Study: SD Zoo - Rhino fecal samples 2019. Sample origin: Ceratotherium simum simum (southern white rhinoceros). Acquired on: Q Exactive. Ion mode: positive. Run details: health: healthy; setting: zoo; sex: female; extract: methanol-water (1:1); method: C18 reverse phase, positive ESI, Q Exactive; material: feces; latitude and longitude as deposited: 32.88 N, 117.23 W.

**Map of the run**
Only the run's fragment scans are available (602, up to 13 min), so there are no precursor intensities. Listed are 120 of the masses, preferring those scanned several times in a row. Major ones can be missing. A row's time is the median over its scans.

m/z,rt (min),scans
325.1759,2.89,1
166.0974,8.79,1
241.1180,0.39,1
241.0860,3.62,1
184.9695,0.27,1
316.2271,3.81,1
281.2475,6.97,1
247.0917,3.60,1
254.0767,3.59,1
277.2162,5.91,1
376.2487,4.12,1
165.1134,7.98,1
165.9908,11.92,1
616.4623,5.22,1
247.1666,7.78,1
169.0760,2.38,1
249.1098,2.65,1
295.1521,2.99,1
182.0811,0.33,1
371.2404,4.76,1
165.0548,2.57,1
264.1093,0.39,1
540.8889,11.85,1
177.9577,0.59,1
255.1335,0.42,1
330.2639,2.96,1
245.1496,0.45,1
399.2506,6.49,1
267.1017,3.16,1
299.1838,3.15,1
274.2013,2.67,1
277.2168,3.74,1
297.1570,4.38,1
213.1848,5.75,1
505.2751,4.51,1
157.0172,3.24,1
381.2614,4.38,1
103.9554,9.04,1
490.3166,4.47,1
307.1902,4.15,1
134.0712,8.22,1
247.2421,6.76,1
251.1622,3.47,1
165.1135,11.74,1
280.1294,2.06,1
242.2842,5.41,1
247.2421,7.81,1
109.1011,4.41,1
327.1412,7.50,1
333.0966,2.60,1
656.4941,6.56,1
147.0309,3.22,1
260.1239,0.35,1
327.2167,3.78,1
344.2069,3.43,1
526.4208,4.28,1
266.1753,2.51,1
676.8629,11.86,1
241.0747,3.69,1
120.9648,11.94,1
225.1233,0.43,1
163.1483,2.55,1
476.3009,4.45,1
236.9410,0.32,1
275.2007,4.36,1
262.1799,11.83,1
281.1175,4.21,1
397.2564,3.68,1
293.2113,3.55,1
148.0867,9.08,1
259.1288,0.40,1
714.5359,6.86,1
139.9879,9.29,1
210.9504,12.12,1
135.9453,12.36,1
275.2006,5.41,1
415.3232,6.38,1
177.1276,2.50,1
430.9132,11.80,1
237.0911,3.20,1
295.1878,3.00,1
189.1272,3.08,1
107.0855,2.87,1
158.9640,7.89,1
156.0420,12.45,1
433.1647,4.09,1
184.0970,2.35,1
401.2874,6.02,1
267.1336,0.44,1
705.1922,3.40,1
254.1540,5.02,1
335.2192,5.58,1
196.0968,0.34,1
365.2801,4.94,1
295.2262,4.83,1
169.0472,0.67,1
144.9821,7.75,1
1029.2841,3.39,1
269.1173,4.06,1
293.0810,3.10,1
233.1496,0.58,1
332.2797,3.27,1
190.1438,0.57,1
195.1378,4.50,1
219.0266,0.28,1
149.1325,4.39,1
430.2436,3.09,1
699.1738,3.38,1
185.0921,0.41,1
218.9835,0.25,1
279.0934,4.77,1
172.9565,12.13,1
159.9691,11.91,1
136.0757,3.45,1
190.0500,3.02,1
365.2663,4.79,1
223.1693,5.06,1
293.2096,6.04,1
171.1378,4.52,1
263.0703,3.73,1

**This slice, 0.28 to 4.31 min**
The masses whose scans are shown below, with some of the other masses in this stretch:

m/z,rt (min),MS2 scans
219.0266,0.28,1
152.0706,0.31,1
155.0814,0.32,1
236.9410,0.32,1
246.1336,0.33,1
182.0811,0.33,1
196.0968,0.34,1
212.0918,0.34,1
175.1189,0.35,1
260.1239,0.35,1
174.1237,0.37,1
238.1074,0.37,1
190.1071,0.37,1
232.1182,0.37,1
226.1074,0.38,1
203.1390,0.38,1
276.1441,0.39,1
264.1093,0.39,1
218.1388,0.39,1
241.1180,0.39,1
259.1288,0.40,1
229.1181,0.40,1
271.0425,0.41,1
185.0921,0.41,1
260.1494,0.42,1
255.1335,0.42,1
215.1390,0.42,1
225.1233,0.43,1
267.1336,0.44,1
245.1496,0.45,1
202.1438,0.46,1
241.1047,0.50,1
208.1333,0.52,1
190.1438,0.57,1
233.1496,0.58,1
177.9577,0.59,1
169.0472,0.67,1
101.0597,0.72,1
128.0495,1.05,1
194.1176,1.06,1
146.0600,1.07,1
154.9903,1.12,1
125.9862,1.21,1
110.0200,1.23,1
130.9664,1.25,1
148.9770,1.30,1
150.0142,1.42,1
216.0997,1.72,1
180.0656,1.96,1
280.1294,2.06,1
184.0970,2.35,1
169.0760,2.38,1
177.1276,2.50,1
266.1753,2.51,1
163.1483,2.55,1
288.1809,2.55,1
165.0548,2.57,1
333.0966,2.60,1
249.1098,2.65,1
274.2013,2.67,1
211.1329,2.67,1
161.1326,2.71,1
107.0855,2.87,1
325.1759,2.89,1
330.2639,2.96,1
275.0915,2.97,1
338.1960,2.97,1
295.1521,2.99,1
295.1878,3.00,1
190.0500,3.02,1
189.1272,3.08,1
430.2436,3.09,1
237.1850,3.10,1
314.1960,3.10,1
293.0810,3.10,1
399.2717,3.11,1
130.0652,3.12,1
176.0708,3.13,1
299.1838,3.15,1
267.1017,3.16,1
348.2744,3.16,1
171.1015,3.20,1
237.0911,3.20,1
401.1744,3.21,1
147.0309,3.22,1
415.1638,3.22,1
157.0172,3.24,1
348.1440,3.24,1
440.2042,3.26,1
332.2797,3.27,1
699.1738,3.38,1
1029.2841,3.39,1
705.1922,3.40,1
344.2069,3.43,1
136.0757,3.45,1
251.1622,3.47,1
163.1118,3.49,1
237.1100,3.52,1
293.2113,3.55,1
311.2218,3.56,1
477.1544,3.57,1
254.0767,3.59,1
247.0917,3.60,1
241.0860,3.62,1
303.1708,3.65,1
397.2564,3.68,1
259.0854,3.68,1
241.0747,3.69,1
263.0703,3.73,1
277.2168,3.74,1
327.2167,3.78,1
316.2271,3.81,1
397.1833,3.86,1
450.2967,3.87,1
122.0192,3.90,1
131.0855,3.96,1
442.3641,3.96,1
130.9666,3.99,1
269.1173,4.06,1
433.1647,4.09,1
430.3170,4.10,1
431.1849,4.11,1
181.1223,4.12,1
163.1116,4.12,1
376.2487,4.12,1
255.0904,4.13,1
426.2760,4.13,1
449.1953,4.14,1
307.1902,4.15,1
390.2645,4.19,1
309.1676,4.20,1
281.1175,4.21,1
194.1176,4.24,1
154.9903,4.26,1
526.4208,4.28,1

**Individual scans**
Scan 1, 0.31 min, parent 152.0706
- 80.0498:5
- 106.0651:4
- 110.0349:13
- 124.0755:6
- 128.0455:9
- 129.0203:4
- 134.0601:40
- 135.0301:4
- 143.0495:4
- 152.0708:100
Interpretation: Composition C8H10NO2+; not identified further. (p = 1.00).
Peak assignments:
- 80.0498 = C5H6N+ (loss of C3H4O2)
- 106.0651 = C7H8N+ (loss of CH2O2)
- 124.0755 = C7H10NO+ (loss of CO)
- 134.0601 = C8H8NO+ (loss of H2O)
- 152.0708 = C8H10NO2+ (precursor)

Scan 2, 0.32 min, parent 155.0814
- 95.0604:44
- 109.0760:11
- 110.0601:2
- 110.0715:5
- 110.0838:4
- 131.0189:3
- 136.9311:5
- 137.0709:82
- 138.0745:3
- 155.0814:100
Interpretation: Likely formula C7H10N2O2 ([M+H]+, ion C7H11N2O2+). (p = 0.98).
Peak assignments:
- 95.0604 = C5H7N2+ (loss of C2H4O2)
- 109.0760 = C6H9N2+ (loss of CH2O2)
- 137.0709 = C7H9N2O+ (loss of H2O)
- 155.0814 = C7H11N2O2+ (precursor)
Ranked candidates for C7H10N2O2 [M+H]+:
- 3-(1-methylimidazol-4-yl)propanoic acid, Cn1cnc(CCC(=O)O)c1, p=10%
- something else, p=90%

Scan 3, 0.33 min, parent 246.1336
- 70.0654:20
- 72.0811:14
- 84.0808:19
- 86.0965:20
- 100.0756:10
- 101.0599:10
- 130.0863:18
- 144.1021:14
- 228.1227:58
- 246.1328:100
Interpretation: Composition C11H20NO5+; not identified further. (p = 1.00).
Peak assignments:
- 70.0654 = C4H8N+ (loss of C7H12O5)
- 72.0811 = C4H10N+ (loss of C7H10O5)
- 84.0808 = C5H10N+ (loss of C6H10O5)
- 86.0965 = C5H12N+ (loss of C6H8O5)
- 100.0756 = C5H10NO+ (loss of C6H10O4)
- 101.0599 = C5H9O2+ (loss of C6H11NO3)
- 130.0863 = C6H12NO2+ (loss of C5H8O3)
- 144.1021 = C7H14NO2+ (loss of C4H6O3)
- 228.1227 = C11H18NO4+ (loss of H2O)
- 246.1328 = C11H20NO5+ (precursor)

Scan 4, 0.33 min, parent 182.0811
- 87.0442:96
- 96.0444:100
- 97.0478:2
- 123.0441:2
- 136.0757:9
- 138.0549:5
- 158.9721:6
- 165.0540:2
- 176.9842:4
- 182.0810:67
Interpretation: Composition C9H12NO3+; not identified further. (p = 1.00).
Peak assignments:
- 87.0442 = C4H7O2+ (loss of C5H5NO)
- 96.0444 = C5H6NO+ (loss of C4H6O2)
- 136.0757 = C8H10NO+ (loss of CH2O2)
- 138.0549 = C7H8NO2+ (loss of C2H4O)
- 182.0810 = C9H12NO3+ (precursor)

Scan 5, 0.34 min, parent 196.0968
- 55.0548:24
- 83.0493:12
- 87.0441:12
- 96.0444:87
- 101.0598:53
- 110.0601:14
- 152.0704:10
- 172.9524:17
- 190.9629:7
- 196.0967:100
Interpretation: Composition C10H14NO3+; not identified further. (p = 0.94).
Peak assignments:
- 55.0548 = C4H7+ (loss of C6H7NO3)
- 83.0493 = C5H7O+ (loss of C5H7NO2)
- 87.0441 = C4H7O2+ (loss of C6H7NO)
- 96.0444 = C5H6NO+ (loss of C5H8O2)
- 101.0598 = C5H9O2+ (loss of C5H5NO)
- 110.0601 = C6H8NO+ (loss of C4H6O2)
- 152.0704 = C8H10NO2+ (loss of C2H4O)
- 196.0967 = C10H14NO3+ (precursor)

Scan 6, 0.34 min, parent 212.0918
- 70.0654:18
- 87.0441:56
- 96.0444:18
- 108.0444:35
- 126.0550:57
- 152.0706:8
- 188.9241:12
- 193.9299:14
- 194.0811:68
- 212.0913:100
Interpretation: Composition C10H14NO4+; not identified further. (p = 0.99).
Peak assignments:
- 70.0654 = C4H8N+ (loss of C6H6O4)
- 87.0441 = C4H7O2+ (loss of C6H7NO2)
- 96.0444 = C5H6NO+ (loss of C5H8O3)
- 108.0444 = C6H6NO+ (loss of C4H8O3)
- 126.0550 = C6H8NO2+ (loss of C4H6O2)
- 152.0706 = C8H10NO2+ (loss of C2H4O2)
- 194.0811 = C10H12NO3+ (loss of H2O)
- 212.0913 = C10H14NO4+ (precursor)
Ranked candidates for C10H13NO4 [M+H]+:
- 4-[2-formyl-5-(hydroxymethyl)pyrrol-1-yl]butanoic acid, O=Cc1ccc(CO)n1CCCC(=O)O, p=15%
- 4-[5-hydroxy-2-(hydroxymethyl)pyridin-1-ium-1-yl]butanoate, O=C([O-])CCC[n+]1cc(O)ccc1CO, p=8%
- 4-(3-hydroxy-2-methyl-4-oxo-1-pyridinyl)butanoic acid, Cc1c(O)c(=O)ccn1CCCC(=O)O, p=3%
- something else, p=74%

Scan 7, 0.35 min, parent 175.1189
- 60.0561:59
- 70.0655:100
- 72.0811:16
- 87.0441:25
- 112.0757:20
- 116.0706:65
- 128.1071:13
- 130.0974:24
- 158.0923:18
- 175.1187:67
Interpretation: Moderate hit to Arginine, N=C(N)NCCCC(N)C(=O)O; C6H14N4O2 as [M+H]+. The formula is firmer than the structure. Compound class: Carboxylic acids and derivatives.
Peak assignments:
- 70.0655 = C4H8N+ (loss of C2H7N3O2)
- 72.0811 = C4H10N+ (loss of C2H5N3O2)
- 116.0706 = C5H10NO2+ (loss of CH5N3)
- 130.0974 = C5H12N3O+ (loss of CH3NO)
- 158.0923 = C6H12N3O2+ (loss of NH3)
- 175.1187 = C6H15N4O2+ (precursor)

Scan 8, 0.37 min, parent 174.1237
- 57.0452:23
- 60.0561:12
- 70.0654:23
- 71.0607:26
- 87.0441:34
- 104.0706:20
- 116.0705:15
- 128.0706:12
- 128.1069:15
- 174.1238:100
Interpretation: Likely formula C7H15N3O2 ([M+H]+, ion C7H16N3O2+). (p = 0.92).
Peak assignments:
- 57.0452 = C2H5N2+ (loss of C5H11NO2)
- 70.0654 = C4H8N+ (loss of C3H8N2O2)
- 71.0607 = C3H7N2+ (loss of C4H9NO2)
- 87.0441 = C4H7O2+ (loss of C3H9N3)
- 104.0706 = C4H10NO2+ (loss of C3H6N2)
- 116.0705 = C5H10NO2+ (loss of C2H6N2)
- 128.0706 = C6H10NO2+ (loss of CH6N2)
- 174.1238 = C7H16N3O2+ (precursor)
Ranked candidates for C7H15N3O2 [M+H]+:
- CN=C(NC)NCCCC(=O)O (in silico), p=21%
- something else, p=79%

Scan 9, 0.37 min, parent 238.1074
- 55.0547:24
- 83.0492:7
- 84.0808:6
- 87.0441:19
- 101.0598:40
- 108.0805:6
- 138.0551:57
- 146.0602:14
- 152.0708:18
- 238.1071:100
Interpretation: Composition C12H16NO4+; not identified further. (p = 1.00).
Peak assignments:
- 55.0547 = C4H7+ (loss of C8H9NO4)
- 83.0492 = C5H7O+ (loss of C7H9NO3)
- 84.0808 = C5H10N+ (loss of C7H6O4)
- 87.0441 = C4H7O2+ (loss of C8H9NO2)
- 101.0598 = C5H9O2+ (loss of C7H7NO2)
- 108.0805 = C7H10N+ (loss of C5H6O4)
- 138.0551 = C7H8NO2+ (loss of C5H8O2)
- 146.0602 = C9H8NO+ (loss of C3H8O3)
- 152.0708 = C8H10NO2+ (loss of C4H6O2)
- 238.1071 = C12H16NO4+ (precursor)

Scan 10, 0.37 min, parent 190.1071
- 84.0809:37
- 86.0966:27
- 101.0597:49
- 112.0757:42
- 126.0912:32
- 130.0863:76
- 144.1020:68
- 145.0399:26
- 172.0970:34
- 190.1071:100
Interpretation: Composition C8H16NO4+; not identified further. (p = 1.00). Likely class: Carboxylic acids and derivatives.
Peak assignments:
- 84.0809 = C5H10N+ (loss of C3H6O4)
- 86.0966 = C5H12N+ (loss of C3H4O4)
- 101.0597 = C5H9O2+ (loss of C3H7NO2)
- 112.0757 = C6H10NO+ (loss of C2H6O3)
- 126.0912 = C7H12NO+ (loss of CH2O2 + H2O)
- 130.0863 = C6H12NO2+ (loss of C2H4O2)
- 144.1020 = C7H14NO2+ (loss of CH2O2)
- 172.0970 = C8H14NO3+ (loss of H2O)
- 190.1071 = C8H16NO4+ (precursor)

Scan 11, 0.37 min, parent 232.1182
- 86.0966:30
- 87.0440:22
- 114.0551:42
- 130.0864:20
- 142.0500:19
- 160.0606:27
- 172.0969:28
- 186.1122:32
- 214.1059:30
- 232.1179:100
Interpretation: Composition C10H18NO5+; not identified further. (p = 1.00). Likely class: Carboxylic acids and derivatives.
Peak assignments:
- 86.0966 = C5H12N+ (loss of C5H6O5)
- 87.0440 = C4H7O2+ (loss of C6H11NO3)
- 114.0551 = C5H8NO2+ (loss of C5H10O3)
- 130.0864 = C6H12NO2+ (loss of C4H6O3)
- 142.0500 = C6H8NO3+ (loss of C4H10O2)
- 160.0606 = C6H10NO4+ (loss of C4H8O)
- 172.0969 = C8H14NO3+ (loss of C2H4O2)
- 186.1122 = C9H16NO3+ (loss of CH2O2)
- 232.1179 = C10H18NO5+ (precursor)

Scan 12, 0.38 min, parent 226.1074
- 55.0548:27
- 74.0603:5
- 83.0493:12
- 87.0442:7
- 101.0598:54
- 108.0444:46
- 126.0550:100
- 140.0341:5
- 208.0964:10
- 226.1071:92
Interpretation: Likely formula C11H15NO4 ([M+H]+, ion C11H16NO4+). (p = 0.85).
Peak assignments:
- 55.0548 = C4H7+ (loss of C7H9NO4)
- 74.0603 = C3H8NO+ (loss of C8H8O3)
- 83.0493 = C5H7O+ (loss of C6H9NO3)
- 87.0442 = C4H7O2+ (loss of C7H9NO2)
- 101.0598 = C5H9O2+ (loss of C6H7NO2)
- 108.0444 = C6H6NO+ (loss of C5H10O3)
- 126.0550 = C6H8NO2+ (loss of C5H8O2)
- 140.0341 = C6H6NO3+ (loss of C5H10O)
- 208.0964 = C11H14NO3+ (loss of H2O)
- 226.1071 = C11H16NO4+ (precursor)

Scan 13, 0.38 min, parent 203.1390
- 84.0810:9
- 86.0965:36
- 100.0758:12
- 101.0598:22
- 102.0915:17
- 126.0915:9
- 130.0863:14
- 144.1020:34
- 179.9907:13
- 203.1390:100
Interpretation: Composition C9H19N2O3+; not identified further. (p = 0.99).
Peak assignments:
- 84.0810 = C5H10N+ (loss of C4H9NO3)
- 86.0965 = C5H12N+ (loss of C4H7NO3)
- 100.0758 = C5H10NO+ (loss of C4H9NO2)
- 101.0598 = C5H9O2+ (loss of C4H10N2O)
- 102.0915 = C5H12NO+ (loss of C4H7NO2)
- 126.0915 = C7H12NO+ (loss of C2H7NO2)
- 130.0863 = C6H12NO2+ (loss of C3H7NO)
- 144.1020 = C7H14NO2+ (loss of C2H5NO)
- 203.1390 = C9H19N2O3+ (precursor)

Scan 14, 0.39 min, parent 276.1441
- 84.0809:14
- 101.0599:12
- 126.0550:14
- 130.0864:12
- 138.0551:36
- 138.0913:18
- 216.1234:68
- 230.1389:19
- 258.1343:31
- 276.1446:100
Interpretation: Composition C12H22NO6+; not identified further. (p = 0.98).
Peak assignments:
- 84.0809 = C5H10N+ (loss of C7H12O6)
- 101.0599 = C5H9O2+ (loss of C7H13NO4)
- 126.0550 = C6H8NO2+ (loss of C6H14O4)
- 130.0864 = C6H12NO2+ (loss of C6H10O4)
- 138.0551 = C7H8NO2+
- 138.0913 = C8H12NO+ (loss of C4H10O5)
- 216.1234 = C10H18NO4+ (loss of C2H4O2)
- 230.1389 = C11H20NO4+ (loss of CH2O2)
- 258.1343 = C12H20NO5+ (loss of H2O)
- 276.1446 = C12H22NO6+ (precursor)

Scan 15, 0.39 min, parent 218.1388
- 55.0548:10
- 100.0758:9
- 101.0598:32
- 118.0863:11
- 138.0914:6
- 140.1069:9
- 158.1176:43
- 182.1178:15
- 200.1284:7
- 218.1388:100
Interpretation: Composition C10H20NO4+; not identified further. (p = 1.00).
Peak assignments:
- 55.0548 = C4H7+ (loss of C6H13NO4)
- 100.0758 = C5H10NO+ (loss of C5H10O3)
- 101.0598 = C5H9O2+ (loss of C5H11NO2)
- 118.0863 = C5H12NO2+ (loss of C5H8O2)
- 138.0914 = C8H12NO+
- 140.1069 = C8H14NO+ (loss of C2H6O3)
- 158.1176 = C8H16NO2+ (loss of C2H4O2)
- 182.1178 = C10H16NO2+ (loss of 2 H2O)
- 200.1284 = C10H18NO3+ (loss of H2O)
- 218.1388 = C10H20NO4+ (precursor)

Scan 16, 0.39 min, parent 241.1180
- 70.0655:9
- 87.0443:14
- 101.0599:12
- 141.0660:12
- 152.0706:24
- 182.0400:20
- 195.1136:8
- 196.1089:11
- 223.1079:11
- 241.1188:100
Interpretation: Composition C11H17N2O4+; not identified further. (p = 0.91).
Peak assignments:
- 70.0655 = C4H8N+ (loss of C7H9NO4)
- 87.0443 = C4H7O2+ (loss of C7H10N2O2)
- 101.0599 = C5H9O2+ (loss of C6H8N2O2)
- 141.0660 = C6H9N2O2+ (loss of C5H8O2)
- 152.0706 = C8H10NO2+ (loss of C3H7NO2)
- 195.1136 = C10H15N2O2+ (loss of CH2O2)
- 223.1079 = C11H15N2O3+ (loss of H2O)
- 241.1188 = C11H17N2O4+ (precursor)

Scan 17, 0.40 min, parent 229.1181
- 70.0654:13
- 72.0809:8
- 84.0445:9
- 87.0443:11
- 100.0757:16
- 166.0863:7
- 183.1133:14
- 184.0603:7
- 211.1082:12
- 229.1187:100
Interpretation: Composition C10H17N2O4+; not identified further. (p = 0.99).
Peak assignments:
- 70.0654 = C4H8N+ (loss of C6H9NO4)
- 72.0809 = C4H10N+ (loss of C6H7NO4)
- 84.0445 = C4H6NO+ (loss of C6H11NO3)
- 87.0443 = C4H7O2+ (loss of C6H10N2O2)
- 100.0757 = C5H10NO+ (loss of C5H7NO3)
- 166.0863 = C9H12NO2+ (loss of CH5NO2)
- 183.1133 = C9H15N2O2+ (loss of CH2O2)
- 184.0603 = C8H10NO4+ (loss of C2H7N)
- 211.1082 = C10H15N2O3+ (loss of H2O)
- 229.1187 = C10H17N2O4+ (precursor)

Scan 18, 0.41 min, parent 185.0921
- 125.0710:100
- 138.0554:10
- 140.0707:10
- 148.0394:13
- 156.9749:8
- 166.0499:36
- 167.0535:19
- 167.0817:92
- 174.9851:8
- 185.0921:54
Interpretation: Composition C8H13N2O3+; not identified further. (p = 1.00).
Peak assignments:
- 125.0710 = C6H9N2O+ (loss of C2H4O2)
- 138.0554 = C7H8NO2+ (loss of CH5NO)
- 140.0707 = C7H10NO2+ (loss of CH3NO)
- 167.0817 = C8H11N2O2+ (loss of H2O)
- 185.0921 = C8H13N2O3+ (precursor)

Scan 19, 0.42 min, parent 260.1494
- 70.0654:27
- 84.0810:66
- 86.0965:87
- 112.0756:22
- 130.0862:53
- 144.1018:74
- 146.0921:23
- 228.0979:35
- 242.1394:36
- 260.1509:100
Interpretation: Likely formula C12H21NO5 ([M+H]+, ion C12H22NO5+). (p = 0.94). Likely class: Carboxylic acids and derivatives.
Peak assignments:
- 70.0654 = C4H8N+ (loss of C8H14O5)
- 84.0810 = C5H10N+ (loss of C7H12O5)
- 86.0965 = C5H12N+ (loss of C7H10O5)
- 112.0756 = C6H10NO+ (loss of C6H12O4)
- 130.0862 = C6H12NO2+ (loss of C6H10O3)
- 144.1018 = C7H14NO2+ (loss of C5H8O3)
- 242.1394 = C12H20NO4+ (loss of H2O)
- 260.1509 = C12H22NO5+ (precursor)

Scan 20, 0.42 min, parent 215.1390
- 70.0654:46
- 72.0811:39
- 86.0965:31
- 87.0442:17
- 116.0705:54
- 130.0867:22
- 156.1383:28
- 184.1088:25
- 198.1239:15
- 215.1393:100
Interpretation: Likely formula C10H18N2O3 ([M+H]+, ion C10H19N2O3+). (p = 0.97). Likely class: Carboxylic acids and derivatives.
Peak assignments:
- 70.0654 = C4H8N+ (loss of C6H11NO3)
- 72.0811 = C4H10N+ (loss of C6H9NO3)
- 86.0965 = C5H12N+ (loss of C5H7NO3)
- 87.0442 = C4H7O2+ (loss of C6H12N2O)
- 116.0705 = C5H10NO2+ (loss of C5H9NO)
- 130.0867 = C6H12NO2+ (loss of C4H7NO)
- 156.1383 = C9H18NO+ (loss of CHNO2)
- 215.1393 = C10H19N2O3+ (precursor)

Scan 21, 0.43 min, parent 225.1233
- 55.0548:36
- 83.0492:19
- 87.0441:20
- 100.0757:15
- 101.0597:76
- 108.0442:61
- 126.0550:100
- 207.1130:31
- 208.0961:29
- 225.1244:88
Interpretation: Composition C11H17N2O3+; not identified further. (p = 0.97).
Peak assignments:
- 55.0548 = C4H7+ (loss of C7H10N2O3)
- 83.0492 = C5H7O+ (loss of C6H10N2O2)
- 87.0441 = C4H7O2+ (loss of C7H10N2O)
- 100.0757 = C5H10NO+ (loss of C6H7NO2)
- 101.0597 = C5H9O2+ (loss of C6H8N2O)
- 108.0442 = C6H6NO+ (loss of C5H11NO2)
- 126.0550 = C6H8NO2+ (loss of C5H9NO)
- 207.1130 = C11H15N2O2+ (loss of H2O)
- 208.0961 = C11H14NO3+ (loss of NH3)
- 225.1244 = C11H17N2O3+ (precursor)

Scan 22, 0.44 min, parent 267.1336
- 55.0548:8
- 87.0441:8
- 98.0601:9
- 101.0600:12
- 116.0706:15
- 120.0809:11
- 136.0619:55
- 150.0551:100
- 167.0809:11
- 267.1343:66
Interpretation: Composition C13H19N2O4+; not identified further. This ion alone may not settle the call. (p = 0.96).
Peak assignments:
- 55.0548 = C4H7+
- 87.0441 = C4H7O2+ (loss of C9H12N2O2)
- 98.0601 = C5H8NO+ (loss of C8H11NO3)
- 101.0600 = C5H9O2+ (loss of C8H10N2O2)
- 116.0706 = C5H10NO2+ (loss of C8H9NO2)
- 120.0809 = C8H10N+ (loss of C5H9NO4)
- 150.0551 = C8H8NO2+ (loss of C5H11NO2)
- 167.0809 = C8H11N2O2+ (loss of C5H8O2)
- 267.1343 = C13H19N2O4+ (precursor)

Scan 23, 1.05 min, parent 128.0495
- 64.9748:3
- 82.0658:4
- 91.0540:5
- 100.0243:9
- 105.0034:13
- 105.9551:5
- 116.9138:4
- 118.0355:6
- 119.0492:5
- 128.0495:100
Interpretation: Composition C9H6N+; not identified further. This ion alone may not settle the call.

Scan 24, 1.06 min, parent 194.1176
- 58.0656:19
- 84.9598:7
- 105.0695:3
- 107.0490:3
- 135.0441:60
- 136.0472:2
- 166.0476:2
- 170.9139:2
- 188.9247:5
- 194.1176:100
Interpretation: Tentatively (4-carboxyphenyl)methyl-trimethylazanium, C[N+](C)(C)Cc1ccc(C(=O)O)cc1 (C11H16NO2, [M]+). (p = 0.56).
Peak assignments:
- 58.0656 = C3H8N+ (loss of C8H8O2)
- 105.0695 = C8H9+ (loss of C3H7NO2)
- 107.0490 = C7H7O+ (loss of C4H9NO)
- 135.0441 = C8H7O2+ (loss of C3H9N)
- 194.1176 = C11H16NO2+ (precursor)
Ranked candidates for C11H16NO2 [M]+:
- (4-carboxyphenyl)methyl-trimethylazanium, C[N+](C)(C)Cc1ccc(C(=O)O)cc1, p=56%
- (3-carboxyphenyl)methyl-trimethylazanium, C[N+](C)(C)Cc1cccc(C(=O)O)c1, p=6%
- something else, p=38%

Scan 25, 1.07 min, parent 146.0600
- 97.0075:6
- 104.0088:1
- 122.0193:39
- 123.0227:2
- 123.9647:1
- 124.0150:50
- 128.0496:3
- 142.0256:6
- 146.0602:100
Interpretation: Composition C9H8NO+; not identified further.

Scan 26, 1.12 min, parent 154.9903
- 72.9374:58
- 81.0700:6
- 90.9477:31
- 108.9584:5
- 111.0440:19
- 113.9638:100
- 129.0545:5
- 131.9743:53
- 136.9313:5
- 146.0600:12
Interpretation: Likely inorganic or metal-containing ion. (p = 0.80)

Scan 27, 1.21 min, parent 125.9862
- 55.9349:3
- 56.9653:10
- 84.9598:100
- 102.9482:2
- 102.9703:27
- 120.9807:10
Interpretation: Probably not a sample metabolite as such: calcium adduct ion, CaC3H4NO2+. (p = 0.65)

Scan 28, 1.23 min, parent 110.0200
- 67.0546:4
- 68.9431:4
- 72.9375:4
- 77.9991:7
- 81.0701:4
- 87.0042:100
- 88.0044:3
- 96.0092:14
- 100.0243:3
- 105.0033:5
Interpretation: Likely inorganic or metal-containing ion. (p = 0.92)

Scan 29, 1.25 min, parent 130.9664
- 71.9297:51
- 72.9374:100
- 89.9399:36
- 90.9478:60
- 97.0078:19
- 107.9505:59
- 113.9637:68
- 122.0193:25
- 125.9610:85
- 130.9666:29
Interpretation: Probably not a sample metabolite as such: iron adduct ion, FeC2H5NO2+. (p = 0.97)

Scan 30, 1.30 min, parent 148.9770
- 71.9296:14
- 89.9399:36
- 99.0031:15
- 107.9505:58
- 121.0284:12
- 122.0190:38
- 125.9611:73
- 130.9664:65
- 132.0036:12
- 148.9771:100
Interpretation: Likely inorganic or metal-containing ion. (p = 0.80)

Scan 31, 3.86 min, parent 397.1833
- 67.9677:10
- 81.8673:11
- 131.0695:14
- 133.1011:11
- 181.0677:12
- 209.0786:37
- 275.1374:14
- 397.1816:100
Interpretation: Ion formula probably C18H30NaO8+. (p = 0.74).
Peak assignments:
- 131.0695 = C6H11O3+
- 133.1011 = C10H13+
- 209.0786 = C9H14NaO4+ (loss of C9H16O4)
- 397.1816 = C18H30NaO8+ (precursor)

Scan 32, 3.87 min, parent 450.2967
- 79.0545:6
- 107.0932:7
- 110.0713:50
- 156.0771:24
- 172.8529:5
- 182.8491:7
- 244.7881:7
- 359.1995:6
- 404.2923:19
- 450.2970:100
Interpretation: Likely formula C24H39N3O5 ([M+H]+, ion C24H40N3O5+). (p = 0.73). Likely class: Carboxylic acids and derivatives. This scan alone may not settle the call.
Peak assignments:
- 79.0545 = C6H7+
- 110.0713 = C5H8N3+
- 156.0771 = C6H10N3O2+
- 404.2923 = C23H38N3O3+ (loss of CH2O2)
- 450.2970 = C24H40N3O5+ (precursor)

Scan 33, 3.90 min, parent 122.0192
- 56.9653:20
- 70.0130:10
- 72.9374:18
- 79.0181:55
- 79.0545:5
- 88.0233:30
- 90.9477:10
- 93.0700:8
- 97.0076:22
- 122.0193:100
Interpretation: No formula scored well. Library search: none.

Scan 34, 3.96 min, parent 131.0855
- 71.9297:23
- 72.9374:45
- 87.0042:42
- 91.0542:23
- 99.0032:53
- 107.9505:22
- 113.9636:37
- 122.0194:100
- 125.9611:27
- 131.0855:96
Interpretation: Ion formula probably C10H11+. Some main peaks are unassigned, so the spectrum may be mixed.

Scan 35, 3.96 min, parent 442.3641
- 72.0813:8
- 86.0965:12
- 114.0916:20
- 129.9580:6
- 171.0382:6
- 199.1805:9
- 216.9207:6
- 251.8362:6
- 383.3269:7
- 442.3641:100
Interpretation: Likely formula C24H47N3O4 ([M+H]+, ion C24H48N3O4+). (p = 0.92). Likely class: Fatty Acyls. This scan alone may not settle the call.
Peak assignments:
- 72.0813 = C4H10N+
- 86.0965 = C5H12N+
- 114.0916 = C6H12NO+
- 199.1805 = C11H23N2O+
- 383.3269 = C22H43N2O3+ (loss of C2H5NO)
- 442.3641 = C24H48N3O4+ (precursor)
Ranked candidates for C24H47N3O4 [M+H]+:
- CC(=O)NCCCCNCCCCNC(=O)CCCCCCCCCCCCC(=O)O (in silico), p=13%
- something else, p=87%

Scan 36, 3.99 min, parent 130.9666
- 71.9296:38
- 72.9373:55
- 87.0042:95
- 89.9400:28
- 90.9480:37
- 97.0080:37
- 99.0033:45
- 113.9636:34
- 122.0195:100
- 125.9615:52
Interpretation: Probably not a sample metabolite as such: iron adduct ion, FeC2H5NO2+. (p = 0.97)

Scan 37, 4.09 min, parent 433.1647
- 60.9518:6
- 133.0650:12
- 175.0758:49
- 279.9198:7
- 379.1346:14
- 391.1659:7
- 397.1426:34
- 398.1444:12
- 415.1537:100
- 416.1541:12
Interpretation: Mass differences fit H2O to 415.1537, 2 H2O to 397.1426. Formula candidates: C26H25O6+, score 0.93. Under C26H25O6+: fragments: 415.1537 C26H23O5+, 397.1426 C26H21O4+, 175.0758 C11H11O2+, 133.0650 C9H9O+. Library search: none.

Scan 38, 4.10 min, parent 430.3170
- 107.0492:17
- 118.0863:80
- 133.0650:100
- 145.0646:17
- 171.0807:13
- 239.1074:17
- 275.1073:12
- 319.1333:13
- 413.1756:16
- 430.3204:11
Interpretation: Small ions: 118.0863 C5H12NO2+, 107.0492 C7H7O+. Formula candidates: C23H44NO6+, score 0.36. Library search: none.

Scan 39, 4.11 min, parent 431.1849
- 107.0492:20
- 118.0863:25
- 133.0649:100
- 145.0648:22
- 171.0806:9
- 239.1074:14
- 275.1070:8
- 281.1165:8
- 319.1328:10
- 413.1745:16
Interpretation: Composition C27H27O5+; not identified further. This scan alone may not settle the call. (p = 0.92).
Peak assignments:
- 107.0492 = C7H7O+
- 133.0649 = C9H9O+
- 145.0648 = C10H9O+
- 171.0806 = C12H11O+
- 239.1074 = C16H15O2+ (loss of C11H12O3)
- 275.1070 = C19H15O2+ (loss of C8H12O3)
- 281.1165 = C18H17O3+ (loss of C9H10O2)
- 319.1328 = C21H19O3+ (loss of C6H8O2)
- 413.1745 = C27H25O4+ (loss of H2O)

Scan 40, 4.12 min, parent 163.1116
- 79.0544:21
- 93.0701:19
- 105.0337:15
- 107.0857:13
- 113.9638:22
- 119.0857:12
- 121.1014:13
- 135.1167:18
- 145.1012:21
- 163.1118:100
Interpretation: Composition C11H15O+; not identified further. (p = 1.00).
Peak assignments:
- 79.0544 = C6H7+ (loss of C5H8O)
- 93.0701 = C7H9+ (loss of C4H6O)
- 105.0337 = C7H5O+ (loss of C4H10)
- 107.0857 = C8H11+ (loss of C3H4O)
- 119.0857 = C9H11+ (loss of C2H4O)
- 121.1014 = C9H13+ (loss of C2H2O)
- 135.1167 = C10H15+ (loss of CO)
- 145.1012 = C11H13+ (loss of H2O)
- 163.1118 = C11H15O+ (precursor)

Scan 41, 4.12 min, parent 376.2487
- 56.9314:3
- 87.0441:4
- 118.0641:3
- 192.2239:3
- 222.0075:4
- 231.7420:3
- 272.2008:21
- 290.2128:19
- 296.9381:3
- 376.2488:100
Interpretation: Ion formula probably C22H34NO4+. This scan alone may not settle the call.

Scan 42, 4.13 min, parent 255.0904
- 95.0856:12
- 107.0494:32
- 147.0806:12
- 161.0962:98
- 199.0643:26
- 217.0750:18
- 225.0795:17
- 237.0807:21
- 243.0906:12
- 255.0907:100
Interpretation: Mass differences fit H2O to 237.0807, CH2O to 225.0795. Small ions: 107.0494 C7H7O+, 95.0856 C7H11+. No formula scored well. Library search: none.

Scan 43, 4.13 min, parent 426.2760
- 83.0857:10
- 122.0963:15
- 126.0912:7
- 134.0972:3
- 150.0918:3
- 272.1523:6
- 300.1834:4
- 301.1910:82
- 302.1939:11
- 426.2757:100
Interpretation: Ion formula probably C25H36N3O3+. (p = 0.69).
Peak assignments:
- 83.0857 = C6H11+
- 122.0963 = C8H12N+
- 126.0912 = C7H12NO+
- 150.0918 = C9H12NO+
- 301.1910 = C18H25N2O2+ (loss of C7H11NO)
- 426.2757 = C25H36N3O3+ (precursor)

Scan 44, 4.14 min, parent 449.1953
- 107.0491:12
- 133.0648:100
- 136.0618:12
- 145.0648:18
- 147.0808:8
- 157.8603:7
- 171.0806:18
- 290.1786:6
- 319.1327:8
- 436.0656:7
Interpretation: Likely formula C27H28O6 ([M+H]+, ion C27H29O6+). (p = 0.86).
Peak assignments:
- 107.0491 = C7H7O+
- 133.0648 = C9H9O+
- 145.0648 = C10H9O+
- 147.0808 = C10H11O+
- 171.0806 = C12H11O+
- 319.1327 = C21H19O3+ (loss of C6H10O3)

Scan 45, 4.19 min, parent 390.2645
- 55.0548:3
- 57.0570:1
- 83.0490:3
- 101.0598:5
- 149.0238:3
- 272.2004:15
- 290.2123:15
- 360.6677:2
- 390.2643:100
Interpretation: Composition C23H36NO4+; not identified further. This scan alone may not settle the call. (p = 0.95).
Peak assignments:
- 55.0548 = C4H7+
- 83.0490 = C5H7O+
- 101.0598 = C5H9O2+
- 149.0238 = C8H5O3+
- 272.2004 = C18H26NO+ (loss of C5H10O3)
- 290.2123 = C18H28NO2+ (loss of C5H8O2)
- 390.2643 = C23H36NO4+ (precursor)

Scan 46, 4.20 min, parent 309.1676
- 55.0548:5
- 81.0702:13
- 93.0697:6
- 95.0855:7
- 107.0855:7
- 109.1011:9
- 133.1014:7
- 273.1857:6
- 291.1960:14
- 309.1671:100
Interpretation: Ion formula probably C15H26NaO5+. This scan alone may not settle the call. (p = 0.73).
Peak assignments:
- 55.0548 = C4H7+
- 81.0702 = C6H9+
- 93.0697 = C7H9+
- 95.0855 = C7H11+
- 107.0855 = C8H11+
- 109.1011 = C8H13+
- 133.1014 = C10H13+
- 309.1671 = C15H26NaO5+ (precursor)

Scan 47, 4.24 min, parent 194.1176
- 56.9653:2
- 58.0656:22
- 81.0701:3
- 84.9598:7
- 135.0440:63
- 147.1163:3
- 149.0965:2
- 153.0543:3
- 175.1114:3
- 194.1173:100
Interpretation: Tentatively (4-carboxyphenyl)methyl-trimethylazanium, C[N+](C)(C)Cc1ccc(C(=O)O)cc1 (C11H16NO2, [M]+). (p = 0.56).
Peak assignments:
- 58.0656 = C3H8N+ (loss of C8H8O2)
- 81.0701 = C6H9+ (loss of C5H7NO2)
- 135.0440 = C8H7O2+ (loss of C3H9N)
- 194.1173 = C11H16NO2+ (precursor)
Ranked candidates for C11H16NO2 [M]+:
- (4-carboxyphenyl)methyl-trimethylazanium, C[N+](C)(C)Cc1ccc(C(=O)O)cc1, p=56%
- (3-carboxyphenyl)methyl-trimethylazanium, C[N+](C)(C)Cc1cccc(C(=O)O)c1, p=6%
- something else, p=38%

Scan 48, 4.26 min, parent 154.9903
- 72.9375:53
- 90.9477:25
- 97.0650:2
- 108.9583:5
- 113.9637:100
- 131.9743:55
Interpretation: Likely inorganic or metal-containing ion. (p = 0.80)

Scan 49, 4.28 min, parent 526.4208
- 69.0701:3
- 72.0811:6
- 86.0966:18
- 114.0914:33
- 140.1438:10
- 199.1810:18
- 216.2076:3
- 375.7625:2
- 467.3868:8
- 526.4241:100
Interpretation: Small ions: 140.1438 C9H18N+, 114.0914 C6H12NO+, 86.0966 C5H12N+, 72.0811 C4H10N+, 69.0701 C5H9+. Possible markers: 86.0966 (leucine or isoleucine immonium). Formula candidates: C29H56N3O5+, score 0.15. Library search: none.

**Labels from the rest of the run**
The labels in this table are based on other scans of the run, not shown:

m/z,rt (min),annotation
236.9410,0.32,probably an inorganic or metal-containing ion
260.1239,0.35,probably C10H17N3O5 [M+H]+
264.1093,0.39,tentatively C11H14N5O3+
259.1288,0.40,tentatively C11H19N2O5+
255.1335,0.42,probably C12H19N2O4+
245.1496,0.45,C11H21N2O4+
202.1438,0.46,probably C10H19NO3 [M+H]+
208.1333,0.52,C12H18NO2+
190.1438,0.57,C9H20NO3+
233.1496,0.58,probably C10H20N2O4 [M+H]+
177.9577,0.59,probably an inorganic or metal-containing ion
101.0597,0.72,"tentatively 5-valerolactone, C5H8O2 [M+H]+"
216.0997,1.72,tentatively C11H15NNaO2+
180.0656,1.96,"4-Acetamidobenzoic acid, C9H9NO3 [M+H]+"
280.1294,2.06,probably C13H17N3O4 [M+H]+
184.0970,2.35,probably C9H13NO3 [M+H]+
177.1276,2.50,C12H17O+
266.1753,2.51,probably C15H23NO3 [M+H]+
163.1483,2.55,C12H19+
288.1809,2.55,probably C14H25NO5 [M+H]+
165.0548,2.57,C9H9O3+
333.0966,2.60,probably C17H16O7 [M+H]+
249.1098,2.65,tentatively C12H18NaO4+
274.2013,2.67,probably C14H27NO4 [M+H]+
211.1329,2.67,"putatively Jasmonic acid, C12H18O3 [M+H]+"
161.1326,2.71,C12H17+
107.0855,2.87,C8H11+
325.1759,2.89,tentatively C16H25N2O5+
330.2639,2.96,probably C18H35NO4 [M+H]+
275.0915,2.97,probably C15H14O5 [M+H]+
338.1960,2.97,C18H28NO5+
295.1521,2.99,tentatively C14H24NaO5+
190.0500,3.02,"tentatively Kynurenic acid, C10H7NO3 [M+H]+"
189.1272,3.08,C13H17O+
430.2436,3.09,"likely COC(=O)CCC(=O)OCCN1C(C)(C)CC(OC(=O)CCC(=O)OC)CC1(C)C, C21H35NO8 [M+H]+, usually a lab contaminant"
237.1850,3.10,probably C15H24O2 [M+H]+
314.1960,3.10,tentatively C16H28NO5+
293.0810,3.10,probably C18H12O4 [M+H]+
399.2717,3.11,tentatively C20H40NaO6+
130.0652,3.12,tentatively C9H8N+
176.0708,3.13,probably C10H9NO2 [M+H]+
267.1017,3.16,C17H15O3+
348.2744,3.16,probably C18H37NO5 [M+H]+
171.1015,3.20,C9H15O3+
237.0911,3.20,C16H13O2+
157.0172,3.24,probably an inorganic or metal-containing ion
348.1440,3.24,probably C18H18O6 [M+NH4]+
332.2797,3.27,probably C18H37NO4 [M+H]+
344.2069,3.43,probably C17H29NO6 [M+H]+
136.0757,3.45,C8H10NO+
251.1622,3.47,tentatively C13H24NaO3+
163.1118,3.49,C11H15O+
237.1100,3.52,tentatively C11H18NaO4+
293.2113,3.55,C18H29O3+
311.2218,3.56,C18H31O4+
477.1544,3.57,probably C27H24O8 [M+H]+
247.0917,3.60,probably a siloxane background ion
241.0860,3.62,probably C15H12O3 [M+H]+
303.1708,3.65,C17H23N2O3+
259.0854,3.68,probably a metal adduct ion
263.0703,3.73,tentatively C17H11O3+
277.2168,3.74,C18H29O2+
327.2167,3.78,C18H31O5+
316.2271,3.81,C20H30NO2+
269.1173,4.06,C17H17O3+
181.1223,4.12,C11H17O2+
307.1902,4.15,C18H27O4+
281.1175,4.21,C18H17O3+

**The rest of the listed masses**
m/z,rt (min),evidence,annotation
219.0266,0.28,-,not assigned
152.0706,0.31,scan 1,C8H10NO2+
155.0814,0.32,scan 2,probably C7H10N2O2 [M+H]+
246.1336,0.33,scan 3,C11H20NO5+
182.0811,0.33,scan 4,C9H12NO3+
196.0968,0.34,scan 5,C10H14NO3+
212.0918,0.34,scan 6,C10H14NO4+
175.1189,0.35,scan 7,"tentatively Arginine or an isomer, C6H14N4O2 [M+H]+"
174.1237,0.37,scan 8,probably C7H15N3O2 [M+H]+
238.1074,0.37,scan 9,C12H16NO4+
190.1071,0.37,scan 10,C8H16NO4+
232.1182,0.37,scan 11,C10H18NO5+
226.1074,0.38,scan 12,probably C11H15NO4 [M+H]+
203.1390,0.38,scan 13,C9H19N2O3+
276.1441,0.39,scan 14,C12H22NO6+
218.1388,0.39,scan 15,C10H20NO4+
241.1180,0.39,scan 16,C11H17N2O4+
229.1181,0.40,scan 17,C10H17N2O4+
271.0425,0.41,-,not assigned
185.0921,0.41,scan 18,C8H13N2O3+
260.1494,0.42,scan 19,probably C12H21NO5 [M+H]+
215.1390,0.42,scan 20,probably C10H18N2O3 [M+H]+
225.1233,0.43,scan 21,C11H17N2O3+
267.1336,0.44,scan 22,probably C13H19N2O4+
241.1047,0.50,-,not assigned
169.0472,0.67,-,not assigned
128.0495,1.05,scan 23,probably C9H6N+
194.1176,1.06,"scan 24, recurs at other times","tentatively (4-carboxyphenyl)methyl-trimethylazanium, C11H16NO2 [M]+, usually a lab contaminant (perhaps background, or a peak's tail)"
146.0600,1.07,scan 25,probably C9H8NO+
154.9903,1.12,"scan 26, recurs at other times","probably an inorganic or metal-containing ion (perhaps background, or a peak's tail)"
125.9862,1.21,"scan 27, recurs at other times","probably a calcium adduct ion (perhaps background, or a peak's tail)"
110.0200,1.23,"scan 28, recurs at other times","probably an inorganic or metal-containing ion (perhaps background, or a peak's tail)"
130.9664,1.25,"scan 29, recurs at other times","probably an iron adduct ion (perhaps background, or a peak's tail)"
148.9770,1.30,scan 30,probably an inorganic or metal-containing ion
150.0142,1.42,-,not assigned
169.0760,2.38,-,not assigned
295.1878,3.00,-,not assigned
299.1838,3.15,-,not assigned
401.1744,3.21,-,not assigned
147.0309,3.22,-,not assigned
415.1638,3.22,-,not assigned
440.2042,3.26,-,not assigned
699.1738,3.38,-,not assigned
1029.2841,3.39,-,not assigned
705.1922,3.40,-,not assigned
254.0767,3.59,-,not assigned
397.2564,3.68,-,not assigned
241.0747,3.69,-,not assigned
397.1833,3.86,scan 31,tentatively C18H30NaO8+
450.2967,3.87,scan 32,probably C24H39N3O5 [M+H]+
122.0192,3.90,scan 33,not assigned
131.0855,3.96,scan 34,tentatively C10H11+ (the spectrum may be mixed)
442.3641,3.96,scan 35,probably C24H47N3O4 [M+H]+
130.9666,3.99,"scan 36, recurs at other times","probably an iron adduct ion (perhaps background, or a peak's tail)"
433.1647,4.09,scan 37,not assigned
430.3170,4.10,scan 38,not assigned
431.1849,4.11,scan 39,probably C27H27O5+
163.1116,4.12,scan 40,C11H15O+
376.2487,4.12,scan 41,tentatively C22H34NO4+
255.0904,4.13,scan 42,not assigned
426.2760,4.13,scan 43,tentatively C25H36N3O3+
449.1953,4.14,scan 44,probably C27H28O6 [M+H]+
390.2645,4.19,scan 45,probably C23H36NO4+
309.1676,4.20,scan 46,tentatively C15H26NaO5+
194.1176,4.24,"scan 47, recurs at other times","tentatively (4-carboxyphenyl)methyl-trimethylazanium, C11H16NO2 [M]+, usually a lab contaminant (perhaps background, or a peak's tail)"
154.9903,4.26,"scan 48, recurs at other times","probably an inorganic or metal-containing ion (perhaps background, or a peak's tail)"
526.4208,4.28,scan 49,not assigned